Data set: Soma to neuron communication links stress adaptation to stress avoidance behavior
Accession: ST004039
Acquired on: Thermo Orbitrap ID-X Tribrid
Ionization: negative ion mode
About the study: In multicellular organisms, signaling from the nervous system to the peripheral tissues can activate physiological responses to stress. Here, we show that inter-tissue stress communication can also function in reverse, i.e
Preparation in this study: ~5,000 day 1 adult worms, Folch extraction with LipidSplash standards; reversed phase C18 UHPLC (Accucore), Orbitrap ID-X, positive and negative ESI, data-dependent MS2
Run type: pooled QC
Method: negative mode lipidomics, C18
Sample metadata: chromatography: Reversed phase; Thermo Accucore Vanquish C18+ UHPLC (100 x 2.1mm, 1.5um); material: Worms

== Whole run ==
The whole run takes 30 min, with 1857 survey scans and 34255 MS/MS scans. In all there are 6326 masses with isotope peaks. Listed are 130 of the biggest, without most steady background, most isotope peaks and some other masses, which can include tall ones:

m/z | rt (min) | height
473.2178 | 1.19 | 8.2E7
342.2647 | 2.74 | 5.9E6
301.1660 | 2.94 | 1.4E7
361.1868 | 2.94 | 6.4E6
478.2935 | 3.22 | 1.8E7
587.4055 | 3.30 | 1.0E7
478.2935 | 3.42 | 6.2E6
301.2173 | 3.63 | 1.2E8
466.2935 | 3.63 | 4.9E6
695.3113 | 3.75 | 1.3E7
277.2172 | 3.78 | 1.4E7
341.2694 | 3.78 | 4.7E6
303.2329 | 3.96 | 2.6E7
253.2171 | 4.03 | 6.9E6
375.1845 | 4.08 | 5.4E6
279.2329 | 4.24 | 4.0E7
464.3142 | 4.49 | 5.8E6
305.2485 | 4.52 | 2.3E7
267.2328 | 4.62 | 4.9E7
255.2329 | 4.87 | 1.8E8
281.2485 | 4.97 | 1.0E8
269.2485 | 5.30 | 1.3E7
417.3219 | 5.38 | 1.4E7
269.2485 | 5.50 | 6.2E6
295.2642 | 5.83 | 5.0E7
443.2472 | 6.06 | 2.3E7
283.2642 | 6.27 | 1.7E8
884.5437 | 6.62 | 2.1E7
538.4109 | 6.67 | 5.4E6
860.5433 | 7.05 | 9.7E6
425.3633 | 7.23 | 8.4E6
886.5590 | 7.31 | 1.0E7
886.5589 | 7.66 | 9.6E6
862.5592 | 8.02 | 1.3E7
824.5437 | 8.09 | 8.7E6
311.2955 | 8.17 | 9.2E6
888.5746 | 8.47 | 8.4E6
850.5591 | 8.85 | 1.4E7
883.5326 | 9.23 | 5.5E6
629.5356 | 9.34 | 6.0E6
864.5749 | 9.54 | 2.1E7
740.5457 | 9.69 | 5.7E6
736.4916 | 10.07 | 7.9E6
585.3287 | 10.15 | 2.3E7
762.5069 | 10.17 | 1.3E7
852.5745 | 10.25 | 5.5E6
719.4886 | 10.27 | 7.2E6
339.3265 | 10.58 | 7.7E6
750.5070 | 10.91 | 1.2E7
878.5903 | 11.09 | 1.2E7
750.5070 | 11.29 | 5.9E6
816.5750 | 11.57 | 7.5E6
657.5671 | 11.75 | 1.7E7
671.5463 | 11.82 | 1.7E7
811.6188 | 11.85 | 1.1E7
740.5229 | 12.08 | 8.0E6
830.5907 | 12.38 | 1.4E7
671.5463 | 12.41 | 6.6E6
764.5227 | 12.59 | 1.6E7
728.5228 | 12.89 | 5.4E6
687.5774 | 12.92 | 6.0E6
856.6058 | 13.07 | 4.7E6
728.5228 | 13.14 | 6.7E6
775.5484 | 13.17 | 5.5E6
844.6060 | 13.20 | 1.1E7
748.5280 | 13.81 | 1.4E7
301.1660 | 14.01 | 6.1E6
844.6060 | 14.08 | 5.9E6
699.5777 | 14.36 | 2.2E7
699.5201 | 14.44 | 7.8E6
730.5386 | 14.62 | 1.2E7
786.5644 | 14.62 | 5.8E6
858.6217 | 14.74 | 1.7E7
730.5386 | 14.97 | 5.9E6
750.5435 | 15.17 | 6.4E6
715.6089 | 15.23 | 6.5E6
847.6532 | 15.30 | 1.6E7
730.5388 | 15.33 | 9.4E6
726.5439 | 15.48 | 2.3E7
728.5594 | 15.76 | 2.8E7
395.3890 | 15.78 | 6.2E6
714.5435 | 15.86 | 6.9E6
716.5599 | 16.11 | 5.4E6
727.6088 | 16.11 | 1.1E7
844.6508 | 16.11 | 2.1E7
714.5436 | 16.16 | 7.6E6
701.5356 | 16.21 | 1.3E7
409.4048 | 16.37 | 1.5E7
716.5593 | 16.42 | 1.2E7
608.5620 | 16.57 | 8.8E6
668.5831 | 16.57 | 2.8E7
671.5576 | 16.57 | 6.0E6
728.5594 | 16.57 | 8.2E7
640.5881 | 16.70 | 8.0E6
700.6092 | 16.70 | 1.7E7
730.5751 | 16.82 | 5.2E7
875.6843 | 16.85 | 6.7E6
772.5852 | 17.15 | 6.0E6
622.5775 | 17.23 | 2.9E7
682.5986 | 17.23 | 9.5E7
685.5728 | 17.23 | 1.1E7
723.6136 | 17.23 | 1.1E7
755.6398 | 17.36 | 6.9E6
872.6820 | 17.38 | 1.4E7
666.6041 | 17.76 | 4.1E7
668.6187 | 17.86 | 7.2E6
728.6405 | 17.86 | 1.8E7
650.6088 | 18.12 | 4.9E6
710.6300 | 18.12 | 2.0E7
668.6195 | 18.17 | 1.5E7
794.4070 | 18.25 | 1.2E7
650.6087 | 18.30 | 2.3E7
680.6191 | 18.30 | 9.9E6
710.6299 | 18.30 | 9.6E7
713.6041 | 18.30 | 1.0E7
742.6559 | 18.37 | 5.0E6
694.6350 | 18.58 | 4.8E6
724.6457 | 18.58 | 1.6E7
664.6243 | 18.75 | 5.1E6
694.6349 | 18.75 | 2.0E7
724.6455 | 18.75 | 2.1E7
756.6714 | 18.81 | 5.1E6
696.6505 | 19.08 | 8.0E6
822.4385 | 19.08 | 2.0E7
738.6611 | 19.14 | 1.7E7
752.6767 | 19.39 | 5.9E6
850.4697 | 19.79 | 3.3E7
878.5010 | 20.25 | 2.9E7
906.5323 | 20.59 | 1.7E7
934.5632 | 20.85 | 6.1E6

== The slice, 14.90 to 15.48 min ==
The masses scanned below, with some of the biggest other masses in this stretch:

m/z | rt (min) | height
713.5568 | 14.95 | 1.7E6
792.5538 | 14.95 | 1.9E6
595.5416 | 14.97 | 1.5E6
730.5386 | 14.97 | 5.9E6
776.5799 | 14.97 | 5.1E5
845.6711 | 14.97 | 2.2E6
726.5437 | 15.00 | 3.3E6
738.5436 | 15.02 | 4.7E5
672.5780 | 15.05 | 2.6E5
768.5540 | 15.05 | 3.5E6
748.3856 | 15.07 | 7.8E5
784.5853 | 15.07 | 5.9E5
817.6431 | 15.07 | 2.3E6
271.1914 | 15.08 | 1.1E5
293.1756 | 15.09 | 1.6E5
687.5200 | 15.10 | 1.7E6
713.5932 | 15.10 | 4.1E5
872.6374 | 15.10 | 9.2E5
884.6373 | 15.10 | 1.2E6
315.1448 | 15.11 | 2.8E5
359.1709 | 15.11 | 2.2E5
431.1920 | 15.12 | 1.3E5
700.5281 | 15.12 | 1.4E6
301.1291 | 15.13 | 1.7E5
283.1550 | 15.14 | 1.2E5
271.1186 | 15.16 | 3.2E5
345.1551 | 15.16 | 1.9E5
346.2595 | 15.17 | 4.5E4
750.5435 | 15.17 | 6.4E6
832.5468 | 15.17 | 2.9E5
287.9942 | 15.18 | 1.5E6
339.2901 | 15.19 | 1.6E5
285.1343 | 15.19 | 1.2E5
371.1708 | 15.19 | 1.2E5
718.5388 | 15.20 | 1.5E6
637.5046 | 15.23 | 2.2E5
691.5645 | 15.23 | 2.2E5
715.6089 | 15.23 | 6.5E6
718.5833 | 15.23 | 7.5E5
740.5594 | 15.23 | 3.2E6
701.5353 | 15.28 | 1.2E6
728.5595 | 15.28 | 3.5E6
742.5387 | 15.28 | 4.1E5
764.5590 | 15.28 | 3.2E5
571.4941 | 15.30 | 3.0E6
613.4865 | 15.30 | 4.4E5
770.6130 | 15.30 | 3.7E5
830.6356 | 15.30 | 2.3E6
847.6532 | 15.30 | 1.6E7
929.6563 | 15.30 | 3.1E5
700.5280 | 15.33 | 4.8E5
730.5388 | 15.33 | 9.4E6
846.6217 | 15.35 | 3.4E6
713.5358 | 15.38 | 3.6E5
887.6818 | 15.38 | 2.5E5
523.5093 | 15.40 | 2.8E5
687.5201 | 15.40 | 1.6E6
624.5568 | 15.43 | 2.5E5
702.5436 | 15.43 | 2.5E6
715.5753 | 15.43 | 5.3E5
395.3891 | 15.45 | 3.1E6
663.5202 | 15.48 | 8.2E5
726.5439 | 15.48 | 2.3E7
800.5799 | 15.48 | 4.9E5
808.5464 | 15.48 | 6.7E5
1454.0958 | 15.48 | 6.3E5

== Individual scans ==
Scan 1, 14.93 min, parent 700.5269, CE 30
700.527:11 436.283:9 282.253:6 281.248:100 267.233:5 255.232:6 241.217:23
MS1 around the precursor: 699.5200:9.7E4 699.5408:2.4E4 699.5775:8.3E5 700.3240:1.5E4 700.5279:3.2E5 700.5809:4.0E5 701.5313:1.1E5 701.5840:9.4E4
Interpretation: Likely formula C39H76NO7P ([M-H]-, ion C39H75NO7P-). Class: Glycerophospholipids.
Assigned peaks:
m/z 241.217 C15H29O2-
m/z 255.232 C16H31O2-
m/z 267.233 C17H31O2-
m/z 281.248 C18H33O2-
m/z 436.283 C21H43NO6P-
m/z 700.527 C39H75NO7P- precursor

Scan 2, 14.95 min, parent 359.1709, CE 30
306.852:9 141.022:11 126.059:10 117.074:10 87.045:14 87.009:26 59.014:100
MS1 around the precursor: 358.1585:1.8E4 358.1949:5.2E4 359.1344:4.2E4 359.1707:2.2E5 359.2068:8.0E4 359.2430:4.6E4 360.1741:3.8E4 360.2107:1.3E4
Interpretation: Composition C17H27O8-; not identified further.
Assigned peaks:
m/z 59.014 C2H3O2-
m/z 87.009 C3H3O3-
m/z 87.045 C4H7O2-

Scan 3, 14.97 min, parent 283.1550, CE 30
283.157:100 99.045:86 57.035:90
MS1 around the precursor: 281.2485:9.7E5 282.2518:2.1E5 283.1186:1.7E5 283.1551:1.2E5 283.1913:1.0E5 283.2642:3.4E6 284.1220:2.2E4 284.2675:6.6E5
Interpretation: Composition C15H23O5-; not identified further.
Assigned peaks:
m/z 57.035 C3H5O-
m/z 99.045 C5H7O2-
m/z 283.157 C15H23O5- precursor

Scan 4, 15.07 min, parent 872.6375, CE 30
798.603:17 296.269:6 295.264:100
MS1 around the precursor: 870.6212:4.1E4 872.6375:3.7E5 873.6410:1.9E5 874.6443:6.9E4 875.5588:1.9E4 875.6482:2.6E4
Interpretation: phosphatidylcholine; PC 19:1_19:1; C46H88NO8P; [M+CH3COO]-. Chain lengths come from the fragments; sn-positions and double-bond positions are open.
Assigned peaks:
m/z 295.264 C19H35O2-
m/z 798.603 C45H85NO8P- loss of C3H6O2

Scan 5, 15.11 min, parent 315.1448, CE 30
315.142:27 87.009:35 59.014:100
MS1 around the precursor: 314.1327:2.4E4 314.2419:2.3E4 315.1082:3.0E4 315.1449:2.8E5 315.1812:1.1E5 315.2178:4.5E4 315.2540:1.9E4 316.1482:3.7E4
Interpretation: Ion formula probably C15H23O7-.
Assigned peaks:
m/z 59.014 C2H3O2-
m/z 87.009 C3H3O3-
m/z 315.142 C15H23O7- precursor

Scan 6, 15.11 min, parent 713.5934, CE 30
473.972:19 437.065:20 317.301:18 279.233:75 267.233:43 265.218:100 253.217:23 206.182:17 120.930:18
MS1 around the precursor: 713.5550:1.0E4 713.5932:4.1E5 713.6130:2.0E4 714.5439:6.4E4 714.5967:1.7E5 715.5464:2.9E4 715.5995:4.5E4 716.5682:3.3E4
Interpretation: Candidate ion formulas, none certain: C42H81O8-, score 0.87. Under C42H81O8-: fragment formulas: 279.233 C18H31O2-, 267.233 C17H31O2-, 265.218 C17H29O2-, 253.217 C16H29O2-.

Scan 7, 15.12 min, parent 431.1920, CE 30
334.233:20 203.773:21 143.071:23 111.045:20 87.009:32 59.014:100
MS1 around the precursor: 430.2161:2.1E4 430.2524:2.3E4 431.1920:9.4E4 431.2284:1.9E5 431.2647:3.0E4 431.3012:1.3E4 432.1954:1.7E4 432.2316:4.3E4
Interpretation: Ion formula probably C20H31O10-. The spectrum may be mixed.
Assigned peaks:
m/z 59.014 C2H3O2-
m/z 87.009 C3H3O3-
m/z 111.045 C6H7O2-
m/z 143.071 C7H11O3-

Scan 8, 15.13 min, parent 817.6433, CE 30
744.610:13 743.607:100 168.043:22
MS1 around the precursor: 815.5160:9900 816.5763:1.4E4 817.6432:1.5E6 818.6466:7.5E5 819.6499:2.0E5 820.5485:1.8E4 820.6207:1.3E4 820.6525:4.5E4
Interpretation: [M+CH3COO]- of SM 38:1;O2, C43H87N2O6P.
Assigned peaks:
m/z 168.043 C4H11NO4P-
m/z 743.607 C42H84N2O6P- loss of C3H6O2

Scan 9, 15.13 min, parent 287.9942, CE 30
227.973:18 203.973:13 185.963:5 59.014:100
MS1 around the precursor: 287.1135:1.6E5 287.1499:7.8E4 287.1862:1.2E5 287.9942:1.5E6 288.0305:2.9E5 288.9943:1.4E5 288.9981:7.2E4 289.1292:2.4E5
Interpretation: Candidate ion formulas, none certain: C6H11NO8PS-, score 0.16. Losses from the precursor: C2H4O2 to 227.973.

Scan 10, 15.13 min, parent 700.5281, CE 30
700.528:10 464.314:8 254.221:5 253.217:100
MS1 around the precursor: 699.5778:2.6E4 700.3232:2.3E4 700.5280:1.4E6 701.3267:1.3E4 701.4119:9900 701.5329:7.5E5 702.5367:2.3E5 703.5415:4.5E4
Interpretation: Likely formula C39H76NO7P ([M-H]-, ion C39H75NO7P-). Class: Glycerophospholipids.
Assigned peaks:
m/z 253.217 C16H29O2-
m/z 464.314 C23H47NO6P-
m/z 700.528 C39H75NO7P- precursor

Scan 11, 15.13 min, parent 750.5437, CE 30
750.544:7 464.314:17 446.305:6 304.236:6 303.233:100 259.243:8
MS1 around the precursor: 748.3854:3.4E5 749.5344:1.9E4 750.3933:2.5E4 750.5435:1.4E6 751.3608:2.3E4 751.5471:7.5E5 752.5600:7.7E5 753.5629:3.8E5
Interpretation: Composition C43H77NO7P-; not identified further.
Assigned peaks:
m/z 259.243 C19H31-
m/z 303.233 C20H31O2-
m/z 446.305 C23H45NO5P-
m/z 464.314 C23H47NO6P-
m/z 750.544 C43H77NO7P- precursor

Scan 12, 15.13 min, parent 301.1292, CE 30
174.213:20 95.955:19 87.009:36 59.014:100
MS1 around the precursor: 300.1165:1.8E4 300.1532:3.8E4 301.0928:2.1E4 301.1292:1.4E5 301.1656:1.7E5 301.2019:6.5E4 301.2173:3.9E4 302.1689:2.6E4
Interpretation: Ion formula probably C14H21O7-. The spectrum may be mixed.
Assigned peaks:
m/z 59.014 C2H3O2-
m/z 87.009 C3H3O3-

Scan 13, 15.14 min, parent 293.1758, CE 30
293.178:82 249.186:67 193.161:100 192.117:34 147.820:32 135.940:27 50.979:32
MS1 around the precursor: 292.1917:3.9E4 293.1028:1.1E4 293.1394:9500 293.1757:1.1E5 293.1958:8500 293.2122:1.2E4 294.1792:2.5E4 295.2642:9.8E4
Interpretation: Likely formula C17H26O4 ([M-H]-, ion C17H25O4-). A better scan would help confirm this.
Assigned peaks:
m/z 193.161 C13H21O-
m/z 249.186 C16H25O2- loss of CO2
m/z 293.178 C17H25O4- precursor

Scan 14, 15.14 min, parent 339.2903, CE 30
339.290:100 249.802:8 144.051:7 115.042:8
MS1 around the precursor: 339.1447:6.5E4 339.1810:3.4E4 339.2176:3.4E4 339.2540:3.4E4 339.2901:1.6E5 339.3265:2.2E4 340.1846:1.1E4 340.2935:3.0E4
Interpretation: Ion formula probably C21H39O3-. The spectrum may be mixed.

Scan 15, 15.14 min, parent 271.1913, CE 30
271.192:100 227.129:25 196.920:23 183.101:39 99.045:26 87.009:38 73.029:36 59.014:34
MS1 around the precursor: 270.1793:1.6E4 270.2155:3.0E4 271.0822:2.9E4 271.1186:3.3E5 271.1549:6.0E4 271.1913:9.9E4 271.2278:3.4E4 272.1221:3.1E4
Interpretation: Composition C15H27O4-; not identified further. The spectrum may be mixed.
Assigned peaks:
m/z 59.014 C2H3O2-
m/z 73.029 C3H5O2-
m/z 87.009 C3H3O3-
m/z 99.045 C5H7O2-
m/z 227.129 C12H19O4- loss of C3H8
m/z 271.192 C15H27O4- precursor

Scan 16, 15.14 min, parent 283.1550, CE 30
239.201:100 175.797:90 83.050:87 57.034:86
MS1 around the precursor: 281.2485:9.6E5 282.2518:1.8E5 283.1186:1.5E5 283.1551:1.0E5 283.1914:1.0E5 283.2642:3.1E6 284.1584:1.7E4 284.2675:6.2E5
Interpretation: Ion formula probably C15H23O5-. The spectrum may be mixed.

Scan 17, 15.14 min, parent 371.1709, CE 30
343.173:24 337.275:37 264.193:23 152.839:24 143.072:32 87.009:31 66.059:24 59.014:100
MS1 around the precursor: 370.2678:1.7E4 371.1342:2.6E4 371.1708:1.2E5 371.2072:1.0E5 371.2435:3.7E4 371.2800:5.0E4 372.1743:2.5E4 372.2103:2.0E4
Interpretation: Ion formula probably C18H27O8-. A better scan would help confirm this. The spectrum may be mixed.

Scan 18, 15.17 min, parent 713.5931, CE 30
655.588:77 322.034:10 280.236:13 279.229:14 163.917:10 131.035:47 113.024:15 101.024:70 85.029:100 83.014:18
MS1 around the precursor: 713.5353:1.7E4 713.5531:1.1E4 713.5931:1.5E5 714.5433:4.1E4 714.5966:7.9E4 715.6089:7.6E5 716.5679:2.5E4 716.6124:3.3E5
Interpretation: Level 4: C42H81O8-.
Assigned peaks:
m/z 83.014 C4H3O2-
m/z 85.029 C4H5O2-
m/z 101.024 C4H5O3-
m/z 113.024 C5H5O3-
m/z 131.035 C5H7O4-
m/z 655.588 C40H79O6- loss of C2H2O2

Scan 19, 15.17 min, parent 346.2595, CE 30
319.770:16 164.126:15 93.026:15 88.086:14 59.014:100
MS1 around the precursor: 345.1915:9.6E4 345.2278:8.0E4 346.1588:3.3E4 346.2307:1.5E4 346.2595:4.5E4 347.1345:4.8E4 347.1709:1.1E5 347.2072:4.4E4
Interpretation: Composition C18H36NO5-; not identified further.
Assigned peaks:
m/z 59.014 C2H3O2-

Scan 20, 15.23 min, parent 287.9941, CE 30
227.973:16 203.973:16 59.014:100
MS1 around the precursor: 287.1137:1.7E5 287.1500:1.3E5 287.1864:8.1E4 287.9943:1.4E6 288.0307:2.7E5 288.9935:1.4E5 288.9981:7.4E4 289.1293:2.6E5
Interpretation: Candidate ion formulas, none certain: C8H8N3O5P2-, score 0.56. Top candidate: [M-H]- of C8H9N3O5P2. Under C8H8N3O5P2-: assigned ions: 227.973 C6H4N3O3P2-, 203.973 C4H4N3O3P2-, 59.014 C2H3O2-. Losses from the precursor: C2H4O2 to 227.973.

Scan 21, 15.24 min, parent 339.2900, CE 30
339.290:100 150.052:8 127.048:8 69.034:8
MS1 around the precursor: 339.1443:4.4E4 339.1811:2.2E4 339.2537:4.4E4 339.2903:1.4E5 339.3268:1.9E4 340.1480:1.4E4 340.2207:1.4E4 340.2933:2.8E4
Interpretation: Composition C21H39O3-; not identified further.

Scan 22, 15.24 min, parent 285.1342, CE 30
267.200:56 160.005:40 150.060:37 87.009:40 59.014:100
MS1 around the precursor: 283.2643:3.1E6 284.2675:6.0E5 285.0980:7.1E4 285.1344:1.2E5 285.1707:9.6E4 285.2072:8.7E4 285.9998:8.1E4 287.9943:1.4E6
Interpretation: Ion formula probably C14H21O6-. The spectrum may be mixed.
Assigned peaks:
m/z 59.014 C2H3O2-
m/z 87.009 C3H3O3-

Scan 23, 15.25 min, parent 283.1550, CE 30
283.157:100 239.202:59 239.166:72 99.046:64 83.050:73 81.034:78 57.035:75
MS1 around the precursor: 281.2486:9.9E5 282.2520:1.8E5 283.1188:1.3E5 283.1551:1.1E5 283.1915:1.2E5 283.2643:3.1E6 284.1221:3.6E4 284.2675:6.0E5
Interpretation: Composition C15H23O5-; not identified further. A better scan would help confirm this. The spectrum may be mixed.
Assigned peaks:
m/z 57.035 C3H5O-
m/z 81.034 C5H5O-
m/z 83.050 C5H7O-
m/z 99.046 C5H7O2-
m/z 239.166 C14H23O3- loss of CO2
m/z 283.157 C15H23O5- precursor

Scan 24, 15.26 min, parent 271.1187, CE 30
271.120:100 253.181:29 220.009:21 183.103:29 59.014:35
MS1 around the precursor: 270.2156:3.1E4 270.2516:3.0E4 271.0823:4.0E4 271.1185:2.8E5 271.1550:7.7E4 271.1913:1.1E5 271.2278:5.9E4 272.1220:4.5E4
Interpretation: Composition C13H19O6-; not identified further. A better scan would help confirm this. The spectrum may be mixed.
Assigned peaks:
m/z 59.014 C2H3O2-
m/z 183.103 C10H15O3- loss of C3H4O3
m/z 271.120 C13H19O6- precursor

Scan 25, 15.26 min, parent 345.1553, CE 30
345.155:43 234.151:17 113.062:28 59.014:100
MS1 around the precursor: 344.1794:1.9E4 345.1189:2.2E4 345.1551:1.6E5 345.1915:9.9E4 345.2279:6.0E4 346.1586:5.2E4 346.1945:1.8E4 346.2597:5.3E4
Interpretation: Ion formula probably C16H25O8-. The spectrum may be mixed.
Assigned peaks:
m/z 59.014 C2H3O2-
m/z 113.062 C6H9O2-
m/z 345.155 C16H25O8- precursor

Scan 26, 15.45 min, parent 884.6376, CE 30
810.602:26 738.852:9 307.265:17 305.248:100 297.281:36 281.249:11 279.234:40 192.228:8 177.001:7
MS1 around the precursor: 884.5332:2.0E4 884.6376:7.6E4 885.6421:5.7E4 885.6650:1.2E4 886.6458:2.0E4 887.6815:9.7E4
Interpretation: PC 19:0_20:3, C47H88NO8P, [M+CH3COO]-; phosphatidylcholine by its class-specific fragments. Chain lengths come from the fragments; sn-positions and double-bond positions are open.
Assigned peaks:
m/z 281.249 C18H33O2-
m/z 297.281 C19H37O2-
m/z 305.248 C20H33O2-
m/z 307.265 C20H35O2-
m/z 810.602 C46H85NO8P- loss of C3H6O2

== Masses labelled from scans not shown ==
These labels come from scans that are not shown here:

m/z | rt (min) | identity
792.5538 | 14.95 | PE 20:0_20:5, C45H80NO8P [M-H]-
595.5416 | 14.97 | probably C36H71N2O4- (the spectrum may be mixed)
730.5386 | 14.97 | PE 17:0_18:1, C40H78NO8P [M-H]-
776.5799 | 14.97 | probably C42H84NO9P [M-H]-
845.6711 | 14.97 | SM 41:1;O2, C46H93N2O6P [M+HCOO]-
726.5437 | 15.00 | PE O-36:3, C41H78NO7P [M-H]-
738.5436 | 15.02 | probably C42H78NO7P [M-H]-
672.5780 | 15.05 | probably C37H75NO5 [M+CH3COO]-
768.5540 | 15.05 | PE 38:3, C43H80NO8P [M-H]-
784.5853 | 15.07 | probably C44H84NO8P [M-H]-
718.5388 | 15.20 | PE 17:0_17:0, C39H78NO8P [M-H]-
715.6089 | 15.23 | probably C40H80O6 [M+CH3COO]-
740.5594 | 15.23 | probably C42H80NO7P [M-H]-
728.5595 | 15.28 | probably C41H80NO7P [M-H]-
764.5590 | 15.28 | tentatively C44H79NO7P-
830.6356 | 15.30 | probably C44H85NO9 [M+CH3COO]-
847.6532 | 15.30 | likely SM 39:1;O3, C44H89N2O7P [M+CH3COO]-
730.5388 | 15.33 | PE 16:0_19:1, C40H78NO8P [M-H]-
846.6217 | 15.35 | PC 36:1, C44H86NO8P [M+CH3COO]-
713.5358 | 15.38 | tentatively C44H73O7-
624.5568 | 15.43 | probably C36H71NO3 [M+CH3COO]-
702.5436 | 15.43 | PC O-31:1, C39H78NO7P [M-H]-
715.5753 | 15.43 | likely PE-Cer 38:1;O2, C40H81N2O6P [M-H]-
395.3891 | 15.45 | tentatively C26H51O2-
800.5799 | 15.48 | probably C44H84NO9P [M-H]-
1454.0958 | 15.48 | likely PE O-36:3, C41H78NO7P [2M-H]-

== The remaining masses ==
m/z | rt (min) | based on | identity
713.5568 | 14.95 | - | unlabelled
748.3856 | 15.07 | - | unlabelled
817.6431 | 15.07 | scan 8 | SM 38:1;O2, C43H87N2O6P [M+CH3COO]-
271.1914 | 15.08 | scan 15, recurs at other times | C15H27O4- (the spectrum may be mixed) (perhaps background, or a peak's tail)
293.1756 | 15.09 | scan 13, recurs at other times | probably C17H26O4 [M-H]- (perhaps background, or a peak's tail)
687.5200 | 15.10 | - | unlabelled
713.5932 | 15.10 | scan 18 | C42H81O8-
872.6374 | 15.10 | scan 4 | PC 19:1_19:1, C46H88NO8P [M+CH3COO]-
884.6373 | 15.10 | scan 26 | PC 19:0_20:3, C47H88NO8P [M+CH3COO]-
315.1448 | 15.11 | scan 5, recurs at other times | tentatively C15H23O7- (perhaps background, or a peak's tail)
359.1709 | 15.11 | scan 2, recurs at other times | C17H27O8- (perhaps background, or a peak's tail)
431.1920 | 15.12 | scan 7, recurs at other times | tentatively C20H31O10- (the spectrum may be mixed) (perhaps background, or a peak's tail)
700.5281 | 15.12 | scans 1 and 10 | probably C39H76NO7P [M-H]-
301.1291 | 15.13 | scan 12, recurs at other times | tentatively C14H21O7- (the spectrum may be mixed) (perhaps background, or a peak's tail)
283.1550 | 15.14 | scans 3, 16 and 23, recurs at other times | C15H23O5- (perhaps background, or a peak's tail)
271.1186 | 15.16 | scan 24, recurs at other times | probably C13H19O6- (the spectrum may be mixed) (perhaps background, or a peak's tail)
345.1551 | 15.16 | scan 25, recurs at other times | tentatively C16H25O8- (the spectrum may be mixed) (perhaps background, or a peak's tail)
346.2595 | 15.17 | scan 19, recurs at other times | C18H36NO5- (perhaps background, or a peak's tail)
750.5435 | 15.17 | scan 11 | C43H77NO7P-
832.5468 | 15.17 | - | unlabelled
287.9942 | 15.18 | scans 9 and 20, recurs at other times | unlabelled (perhaps background, or a peak's tail)
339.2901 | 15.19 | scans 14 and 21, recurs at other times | tentatively C21H39O3- (the spectrum may be mixed) (perhaps background, or a peak's tail)
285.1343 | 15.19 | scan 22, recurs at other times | tentatively C14H21O6- (the spectrum may be mixed) (perhaps background, or a peak's tail)
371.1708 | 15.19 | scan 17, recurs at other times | tentatively C18H27O8- (the spectrum may be mixed) (perhaps background, or a peak's tail)
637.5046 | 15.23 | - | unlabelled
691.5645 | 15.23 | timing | probably [M+Cl]- of the molecule that gives 715.6089 (C40H80O6)
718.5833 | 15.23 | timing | probably [M+NO3]- of the molecule that gives 715.6089 (C40H80O6)
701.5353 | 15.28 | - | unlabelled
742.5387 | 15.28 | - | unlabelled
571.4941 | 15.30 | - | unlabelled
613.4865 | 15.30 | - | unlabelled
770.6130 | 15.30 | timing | probably [M-H]- of the molecule that gives 830.6356 (C44H85NO9)
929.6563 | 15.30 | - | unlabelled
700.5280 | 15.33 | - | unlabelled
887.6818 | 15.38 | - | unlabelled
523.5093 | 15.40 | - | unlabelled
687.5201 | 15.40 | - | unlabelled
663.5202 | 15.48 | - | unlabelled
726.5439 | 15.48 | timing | probably [M-H]- of the molecule that gives 1454.0958 (likely PE O-36:3)
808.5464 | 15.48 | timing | probably [M-H+CH3COONa]- of the molecule that gives 1454.0958 (likely PE O-36:3)

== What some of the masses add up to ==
- At 15.23 min, 3 masses probably come from one molecule, C40H80O6: 715.6089 [M+CH3COO]-, 691.5645 [M+Cl]- and 718.5833 [M+NO3]-.
- At 15.30 min, 2 masses probably come from one molecule, C44H85NO9: 830.6356 [M+CH3COO]- and 770.6130 [M-H]-.
- At 15.48 min, 3 masses probably come from one molecule, likely PE O-36:3 (C41H78NO7P): 1454.0958 [2M-H]-, 726.5439 [M-H]- and 808.5464 [M-H+CH3COONa]-.